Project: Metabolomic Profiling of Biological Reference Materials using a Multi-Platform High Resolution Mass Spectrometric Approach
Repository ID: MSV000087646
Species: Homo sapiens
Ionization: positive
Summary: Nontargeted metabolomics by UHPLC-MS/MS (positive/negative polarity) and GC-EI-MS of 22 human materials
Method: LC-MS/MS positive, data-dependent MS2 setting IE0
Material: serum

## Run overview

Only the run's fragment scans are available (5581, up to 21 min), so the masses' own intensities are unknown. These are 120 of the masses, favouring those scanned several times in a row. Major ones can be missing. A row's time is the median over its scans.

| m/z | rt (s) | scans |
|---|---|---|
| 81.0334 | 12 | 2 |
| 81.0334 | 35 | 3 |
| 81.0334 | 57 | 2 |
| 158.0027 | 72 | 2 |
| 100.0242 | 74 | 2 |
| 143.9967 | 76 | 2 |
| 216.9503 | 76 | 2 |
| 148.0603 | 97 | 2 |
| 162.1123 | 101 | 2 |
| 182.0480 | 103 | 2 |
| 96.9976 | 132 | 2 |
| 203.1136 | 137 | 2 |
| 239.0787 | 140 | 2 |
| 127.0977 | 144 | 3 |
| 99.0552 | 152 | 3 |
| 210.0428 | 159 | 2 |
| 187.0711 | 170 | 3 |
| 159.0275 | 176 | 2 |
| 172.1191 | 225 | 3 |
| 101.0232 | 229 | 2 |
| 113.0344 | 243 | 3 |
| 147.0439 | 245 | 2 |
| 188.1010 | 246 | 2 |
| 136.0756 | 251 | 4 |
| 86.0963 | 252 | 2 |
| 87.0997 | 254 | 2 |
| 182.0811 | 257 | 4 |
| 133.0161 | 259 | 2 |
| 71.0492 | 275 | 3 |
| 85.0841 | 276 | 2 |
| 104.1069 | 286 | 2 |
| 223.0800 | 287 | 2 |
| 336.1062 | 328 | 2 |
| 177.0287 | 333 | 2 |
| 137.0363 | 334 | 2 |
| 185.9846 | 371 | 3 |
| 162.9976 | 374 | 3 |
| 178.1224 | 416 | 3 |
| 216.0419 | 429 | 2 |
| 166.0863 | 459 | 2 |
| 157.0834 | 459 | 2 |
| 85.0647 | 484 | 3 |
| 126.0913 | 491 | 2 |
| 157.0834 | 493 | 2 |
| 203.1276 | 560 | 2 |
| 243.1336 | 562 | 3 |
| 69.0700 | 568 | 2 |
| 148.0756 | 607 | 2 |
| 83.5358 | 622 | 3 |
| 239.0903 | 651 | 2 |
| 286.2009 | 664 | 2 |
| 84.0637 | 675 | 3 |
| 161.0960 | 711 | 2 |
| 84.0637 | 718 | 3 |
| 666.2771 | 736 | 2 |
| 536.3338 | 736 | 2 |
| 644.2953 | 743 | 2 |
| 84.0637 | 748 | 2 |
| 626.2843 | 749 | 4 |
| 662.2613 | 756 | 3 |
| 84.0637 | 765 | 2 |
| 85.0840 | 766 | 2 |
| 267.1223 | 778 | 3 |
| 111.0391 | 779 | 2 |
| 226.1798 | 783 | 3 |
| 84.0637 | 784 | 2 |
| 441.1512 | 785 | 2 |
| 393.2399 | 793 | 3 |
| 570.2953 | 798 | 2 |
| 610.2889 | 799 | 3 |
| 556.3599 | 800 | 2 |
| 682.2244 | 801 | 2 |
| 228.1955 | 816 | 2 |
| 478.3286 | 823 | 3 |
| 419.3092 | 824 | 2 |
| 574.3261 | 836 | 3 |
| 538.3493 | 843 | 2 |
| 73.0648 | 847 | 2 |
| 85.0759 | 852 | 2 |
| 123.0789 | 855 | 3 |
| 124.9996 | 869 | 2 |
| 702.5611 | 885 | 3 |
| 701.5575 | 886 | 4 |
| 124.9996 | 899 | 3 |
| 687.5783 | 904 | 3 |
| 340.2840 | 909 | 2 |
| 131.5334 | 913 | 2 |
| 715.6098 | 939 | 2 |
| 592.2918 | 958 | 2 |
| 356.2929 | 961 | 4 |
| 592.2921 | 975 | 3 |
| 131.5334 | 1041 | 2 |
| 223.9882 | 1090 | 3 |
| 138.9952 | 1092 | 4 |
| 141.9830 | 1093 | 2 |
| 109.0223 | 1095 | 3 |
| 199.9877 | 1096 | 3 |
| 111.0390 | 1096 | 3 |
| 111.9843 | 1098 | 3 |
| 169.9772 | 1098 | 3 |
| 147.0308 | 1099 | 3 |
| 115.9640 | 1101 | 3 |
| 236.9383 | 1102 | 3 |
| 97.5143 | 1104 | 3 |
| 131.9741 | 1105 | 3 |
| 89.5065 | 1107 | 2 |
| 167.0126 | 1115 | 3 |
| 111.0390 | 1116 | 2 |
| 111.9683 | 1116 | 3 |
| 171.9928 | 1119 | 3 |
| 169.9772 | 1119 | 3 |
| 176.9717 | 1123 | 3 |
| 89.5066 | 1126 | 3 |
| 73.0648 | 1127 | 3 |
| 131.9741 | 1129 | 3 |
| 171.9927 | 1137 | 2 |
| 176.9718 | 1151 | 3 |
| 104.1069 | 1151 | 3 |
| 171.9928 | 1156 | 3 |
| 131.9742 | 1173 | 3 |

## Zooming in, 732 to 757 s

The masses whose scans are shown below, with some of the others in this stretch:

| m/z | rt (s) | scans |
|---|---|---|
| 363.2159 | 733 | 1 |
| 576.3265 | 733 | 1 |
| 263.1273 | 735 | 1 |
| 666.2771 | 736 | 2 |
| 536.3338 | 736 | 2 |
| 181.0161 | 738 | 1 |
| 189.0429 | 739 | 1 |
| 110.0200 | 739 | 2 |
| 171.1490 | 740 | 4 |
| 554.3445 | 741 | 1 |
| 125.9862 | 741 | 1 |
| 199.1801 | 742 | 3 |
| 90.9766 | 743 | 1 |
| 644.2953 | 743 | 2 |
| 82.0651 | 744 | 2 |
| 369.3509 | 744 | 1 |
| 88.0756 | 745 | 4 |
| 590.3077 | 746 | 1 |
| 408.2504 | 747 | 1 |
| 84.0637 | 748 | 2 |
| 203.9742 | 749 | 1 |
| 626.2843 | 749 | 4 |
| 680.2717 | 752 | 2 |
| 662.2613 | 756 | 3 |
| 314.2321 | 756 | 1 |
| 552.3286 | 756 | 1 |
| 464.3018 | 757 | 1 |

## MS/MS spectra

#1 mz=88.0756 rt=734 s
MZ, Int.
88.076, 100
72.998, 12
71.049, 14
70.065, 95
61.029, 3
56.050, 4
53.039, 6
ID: Ion C4H10NO+, likely [M+H]+ of C4H9NO; structure open.
Peak assignments: m/z 53.039 C4H5+; m/z 70.065 C4H8N+; m/z 71.049 C4H7O+; m/z 88.076 C4H10NO+ precursor
Candidates for C4H9NO [M+H]+, with the chance of each: 3-iminobutan-2-ol, CC(=N)C(C)O (0.10); 4-iminobutan-2-ol, CC(O)CC=N (0.08); 4-iminobutan-1-ol, N=CCCCO (0.05); not listed (0.77)

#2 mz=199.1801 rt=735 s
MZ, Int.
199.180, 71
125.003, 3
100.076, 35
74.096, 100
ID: Ion C11H23N2O+, likely [M+H]+ of C11H22N2O; structure open. Likely class: Organic carbonic acids and derivatives.
Peak assignments: m/z 74.096 C4H12N+; m/z 100.076 C5H10NO+; m/z 199.180 C11H23N2O+ precursor
Candidates for C11H22N2O [M+H]+, with the chance of each: 3-cyclohexyl-1,1-diethylurea, CCN(CC)C(=O)NC1CCCCC1 (0.41); 3-(cyclopentylmethyl)-1,1-diethylurea, CCN(CC)C(=O)NCC1CCCC1 (0.06); not listed (0.53)

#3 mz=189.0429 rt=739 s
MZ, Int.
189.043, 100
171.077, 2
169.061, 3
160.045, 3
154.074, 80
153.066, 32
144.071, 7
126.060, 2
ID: Ion C7H10ClN2O2+, likely [M+H]+ of C7H9ClN2O2; structure open.
Peak assignments: m/z 153.066 C7H9N2O2+; m/z 154.074 C7H10N2O2+•; m/z 189.043 C7H10ClN2O2+ precursor

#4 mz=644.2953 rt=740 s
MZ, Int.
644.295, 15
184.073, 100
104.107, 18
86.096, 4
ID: By mass alone: 104.107 C5H14NO+. Often a marker: 104.107 (choline); isomers are possible. Ranked ion formulas (unconfirmed): C32H48NNaO9P+ 0.38; C34H47NO9P+ 0.24. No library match.

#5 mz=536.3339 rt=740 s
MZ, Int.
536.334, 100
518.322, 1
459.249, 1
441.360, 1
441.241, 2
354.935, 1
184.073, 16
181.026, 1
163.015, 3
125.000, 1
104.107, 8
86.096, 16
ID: Ion formula C26H51NO8P+; adduct and structure open. Likely class: Glycerophospholipids.
Peak assignments: m/z 86.096 C5H12N+; m/z 104.107 C5H14NO+; m/z 125.000 C2H6O4P+; m/z 163.015 C5H8O4P+; m/z 181.026 C5H10O5P+; m/z 184.073 C5H15NO4P+; m/z 441.241 C23H38O6P+; m/z 459.249 C23H40O7P+; m/z 518.322 C26H49NO7P+; m/z 536.334 C26H51NO8P+ precursor

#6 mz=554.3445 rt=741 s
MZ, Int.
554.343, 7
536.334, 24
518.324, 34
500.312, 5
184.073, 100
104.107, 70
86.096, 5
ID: Ion C26H53NO9P+, likely [M+H]+ of C26H52NO9P; structure open. Likely class: Glycerophospholipids.
Peak assignments: m/z 86.096 C5H12N+; m/z 104.107 C5H14NO+; m/z 184.073 C5H15NO4P+; m/z 500.312 C26H47NO6P+; m/z 518.324 C26H49NO7P+; m/z 536.334 C26H51NO8P+; m/z 554.343 C26H53NO9P+ precursor
Candidates for C26H52NO9P [M+H]+, with the chance of each: CC(=O)OC(COCCCCCCCCCCCCCCCC(=O)O)COP(=O)([O-])OCC[N+](C)(C)C (0.09); not listed (0.91)

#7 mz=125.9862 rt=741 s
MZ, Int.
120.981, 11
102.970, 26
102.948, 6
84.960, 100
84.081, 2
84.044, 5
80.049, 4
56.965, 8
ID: Reads as calcium adduct ion (CaC3H4NO2+).

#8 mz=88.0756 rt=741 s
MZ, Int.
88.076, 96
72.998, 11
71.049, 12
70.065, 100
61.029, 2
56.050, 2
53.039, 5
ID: Ion C4H10NO+, likely [M+H]+ of C4H9NO; structure open.
Peak assignments: m/z 53.039 C4H5+; m/z 70.065 C4H8N+; m/z 71.049 C4H7O+; m/z 88.076 C4H10NO+ precursor
Candidates for C4H9NO [M+H]+, with the chance of each: 3-iminobutan-2-ol, CC(=N)C(C)O (0.10); 4-iminobutan-2-ol, CC(O)CC=N (0.08); 4-iminobutan-1-ol, N=CCCCO (0.05); not listed (0.77)

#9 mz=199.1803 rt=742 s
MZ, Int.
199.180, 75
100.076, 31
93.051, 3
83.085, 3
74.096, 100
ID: Ion C11H23N2O+, likely [M+H]+ of C11H22N2O; structure open.
Peak assignments: m/z 74.096 C4H12N+; m/z 100.076 C5H10NO+; m/z 199.180 C11H23N2O+ precursor
Candidates for C11H22N2O [M+H]+, with the chance of each: 3-cyclohexyl-1,1-diethylurea, CCN(CC)C(=O)NC1CCCCC1 (0.20); not listed (0.80)

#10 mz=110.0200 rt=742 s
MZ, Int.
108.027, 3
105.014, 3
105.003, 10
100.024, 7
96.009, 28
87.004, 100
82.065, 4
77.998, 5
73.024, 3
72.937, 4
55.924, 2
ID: Reads as inorganic or metal-containing ion.

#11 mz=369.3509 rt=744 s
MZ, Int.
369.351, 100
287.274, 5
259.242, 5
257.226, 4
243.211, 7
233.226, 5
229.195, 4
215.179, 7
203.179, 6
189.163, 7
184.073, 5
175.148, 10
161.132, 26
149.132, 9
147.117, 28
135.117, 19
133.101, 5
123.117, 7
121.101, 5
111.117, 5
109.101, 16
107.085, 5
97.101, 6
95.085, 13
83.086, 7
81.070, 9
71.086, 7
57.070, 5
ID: Ion formula C27H45+; adduct and structure open. Likely class: Steroids and steroid derivatives.
Peak assignments: m/z 57.070 C4H9+; m/z 71.086 C5H11+; m/z 81.070 C6H9+; m/z 83.086 C6H11+; m/z 95.085 C7H11+; m/z 97.101 C7H13+; m/z 107.085 C8H11+; m/z 109.101 C8H13+; m/z 111.117 C8H15+; m/z 121.101 C9H13+; m/z 123.117 C9H15+; m/z 133.101 C10H13+; m/z 135.117 C10H15+; m/z 147.117 C11H15+; m/z 149.132 C11H17+; m/z 161.132 C12H17+; m/z 175.148 C13H19+; m/z 189.163 C14H21+; m/z 203.179 C15H23+; m/z 215.179 C16H23+; m/z 229.195 C17H25+; m/z 233.226 C17H29+; m/z 243.211 C18H27+; m/z 257.226 C19H29+; m/z 259.242 C19H31+; m/z 287.274 C21H35+; m/z 369.351 C27H45+ precursor

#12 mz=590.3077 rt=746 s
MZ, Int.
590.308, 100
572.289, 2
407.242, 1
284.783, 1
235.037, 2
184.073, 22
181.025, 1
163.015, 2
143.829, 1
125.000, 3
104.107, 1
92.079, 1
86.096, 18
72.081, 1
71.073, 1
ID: Tentative composition C28H49NO10P+. This scan alone may not settle the call.
Peak assignments: m/z 72.081 C4H10N+; m/z 86.096 C5H12N+; m/z 104.107 C5H14NO+; m/z 125.000 C2H6O4P+; m/z 163.015 C5H8O4P+; m/z 181.025 C5H10O5P+; m/z 184.073 C5H15NO4P+; m/z 235.037 C8H12O6P+; m/z 407.242 C23H35O6+; m/z 590.308 C28H49NO10P+ precursor

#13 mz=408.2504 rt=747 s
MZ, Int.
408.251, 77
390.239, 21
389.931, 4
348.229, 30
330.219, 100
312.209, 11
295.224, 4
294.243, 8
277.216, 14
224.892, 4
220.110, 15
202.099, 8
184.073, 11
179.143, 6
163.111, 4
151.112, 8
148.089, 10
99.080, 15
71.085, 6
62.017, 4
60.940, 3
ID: Mass differences fit H2O to 390.239, C2H4O2 to 348.229. Ranked ion formulas (unconfirmed): C19H39NO6P+ 0.84; C24H35NNaO3+ 0.09. If right, neutral C19H38NO6P, [M+H]+. Assuming C19H39NO6P+: assigned product ions: 390.239 C19H37NO5P+, 348.229 C17H35NO4P+, 330.219 C17H33NO3P+, 294.243 C18H32NO2+, 277.216 C18H29O2+, 220.110 C9H19NO3P+, 184.073 C5H15NO4P+, 179.143 C12H19O+, 163.111 C11H15O+, 151.112 C10H15O+, 99.080 C6H11O+, 71.085 C5H11+. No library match.

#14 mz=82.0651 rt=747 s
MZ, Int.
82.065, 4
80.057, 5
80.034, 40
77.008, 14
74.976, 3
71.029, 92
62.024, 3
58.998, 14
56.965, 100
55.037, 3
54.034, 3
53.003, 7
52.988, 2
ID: Ion formula C5H8N+; adduct and structure open. This ion alone may not settle the call. Much of the strong signal is not assigned to this ion.

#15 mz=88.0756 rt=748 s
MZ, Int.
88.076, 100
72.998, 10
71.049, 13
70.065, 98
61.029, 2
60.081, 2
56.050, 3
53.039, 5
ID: Ion C4H10NO+, likely [M+H]+ of C4H9NO; structure open.
Peak assignments: m/z 53.039 C4H5+; m/z 70.065 C4H8N+; m/z 71.049 C4H7O+; m/z 88.076 C4H10NO+ precursor
Candidates for C4H9NO [M+H]+, with the chance of each: 3-iminobutan-2-ol, CC(=N)C(C)O (0.10); 4-iminobutan-2-ol, CC(O)CC=N (0.08); 4-iminobutan-1-ol, N=CCCCO (0.05); not listed (0.77)

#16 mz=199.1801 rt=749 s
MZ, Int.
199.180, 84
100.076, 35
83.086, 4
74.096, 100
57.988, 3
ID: Ion C11H23N2O+, likely [M+H]+ of C11H22N2O; structure open. Likely class: Organic carbonic acids and derivatives.
Peak assignments: m/z 74.096 C4H12N+; m/z 83.086 C6H11+; m/z 100.076 C5H10NO+; m/z 199.180 C11H23N2O+ precursor
Candidates for C11H22N2O [M+H]+, with the chance of each: 3-cyclohexyl-1,1-diethylurea, CCN(CC)C(=O)NC1CCCCC1 (0.20); not listed (0.80)

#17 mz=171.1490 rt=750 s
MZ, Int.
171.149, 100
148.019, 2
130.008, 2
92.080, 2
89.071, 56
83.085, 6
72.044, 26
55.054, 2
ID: Ion C9H19N2O+, likely [M+H]+ of C9H18N2O; structure open.
Peak assignments: m/z 72.044 C3H6NO+; m/z 83.085 C6H11+; m/z 89.071 C3H9N2O+; m/z 171.149 C9H19N2O+ precursor
Candidates for C9H18N2O [M+H]+, with the chance of each: 3-Cyclohexyl-1,1-dimethylurea, CN(C)C(=O)NC1CCCCC1 (0.28); not listed (0.72)

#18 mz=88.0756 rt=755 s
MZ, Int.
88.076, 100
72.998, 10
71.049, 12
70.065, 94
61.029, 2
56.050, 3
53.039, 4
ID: Ion C4H10NO+, likely [M+H]+ of C4H9NO; structure open.
Peak assignments: m/z 53.039 C4H5+; m/z 70.065 C4H8N+; m/z 71.049 C4H7O+; m/z 88.076 C4H10NO+ precursor
Candidates for C4H9NO [M+H]+, with the chance of each: 3-iminobutan-2-ol, CC(=N)C(C)O (0.10); 4-iminobutan-2-ol, CC(O)CC=N (0.08); 4-iminobutan-1-ol, N=CCCCO (0.05); not listed (0.77)

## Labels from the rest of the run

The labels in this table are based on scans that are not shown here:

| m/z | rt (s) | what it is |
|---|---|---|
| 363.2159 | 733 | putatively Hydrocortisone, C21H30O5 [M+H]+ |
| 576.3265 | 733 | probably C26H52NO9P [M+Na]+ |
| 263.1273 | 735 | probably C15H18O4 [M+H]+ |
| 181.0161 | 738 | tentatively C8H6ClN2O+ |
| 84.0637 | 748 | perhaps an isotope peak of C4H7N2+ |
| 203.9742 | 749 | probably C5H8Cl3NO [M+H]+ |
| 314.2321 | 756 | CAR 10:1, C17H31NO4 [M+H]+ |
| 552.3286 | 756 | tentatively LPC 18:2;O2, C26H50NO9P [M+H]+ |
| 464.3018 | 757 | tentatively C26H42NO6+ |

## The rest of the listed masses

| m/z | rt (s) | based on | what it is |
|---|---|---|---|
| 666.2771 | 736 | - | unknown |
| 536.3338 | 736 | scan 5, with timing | probably [M+H-H2O]+ of the molecule that gives 554.3445 (C26H52NO9P) |
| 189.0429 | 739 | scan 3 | probably C7H9ClN2O2 [M+H]+ |
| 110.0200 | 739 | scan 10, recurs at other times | probably an inorganic or metal-containing ion (perhaps background, or a peak's tail) |
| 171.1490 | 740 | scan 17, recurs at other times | probably C9H18N2O [M+H]+ (perhaps background, or a peak's tail) |
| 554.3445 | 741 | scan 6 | probably C26H52NO9P [M+H]+ |
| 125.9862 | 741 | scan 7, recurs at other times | probably a calcium adduct ion (perhaps background, or a peak's tail) |
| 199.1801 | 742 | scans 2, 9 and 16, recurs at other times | probably C11H22N2O [M+H]+ (perhaps background, or a peak's tail) |
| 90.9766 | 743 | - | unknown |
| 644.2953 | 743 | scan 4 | unknown |
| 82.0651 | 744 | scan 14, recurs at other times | probably C5H8N+ (the spectrum may be mixed) (perhaps background, or a peak's tail) |
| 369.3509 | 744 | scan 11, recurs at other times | C27H45+ (perhaps background, or a peak's tail) |
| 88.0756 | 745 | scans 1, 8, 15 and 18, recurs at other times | probably C4H9NO [M+H]+ (perhaps background, or a peak's tail) |
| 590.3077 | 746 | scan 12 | tentatively C28H49NO10P+ |
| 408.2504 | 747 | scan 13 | unknown |
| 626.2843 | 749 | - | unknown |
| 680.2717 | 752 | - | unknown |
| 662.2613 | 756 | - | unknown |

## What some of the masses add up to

- At 741 s, 2 masses probably come from one molecule, C26H52NO9P: 554.3445 [M+H]+ and 536.3338 [M+H-H2O]+.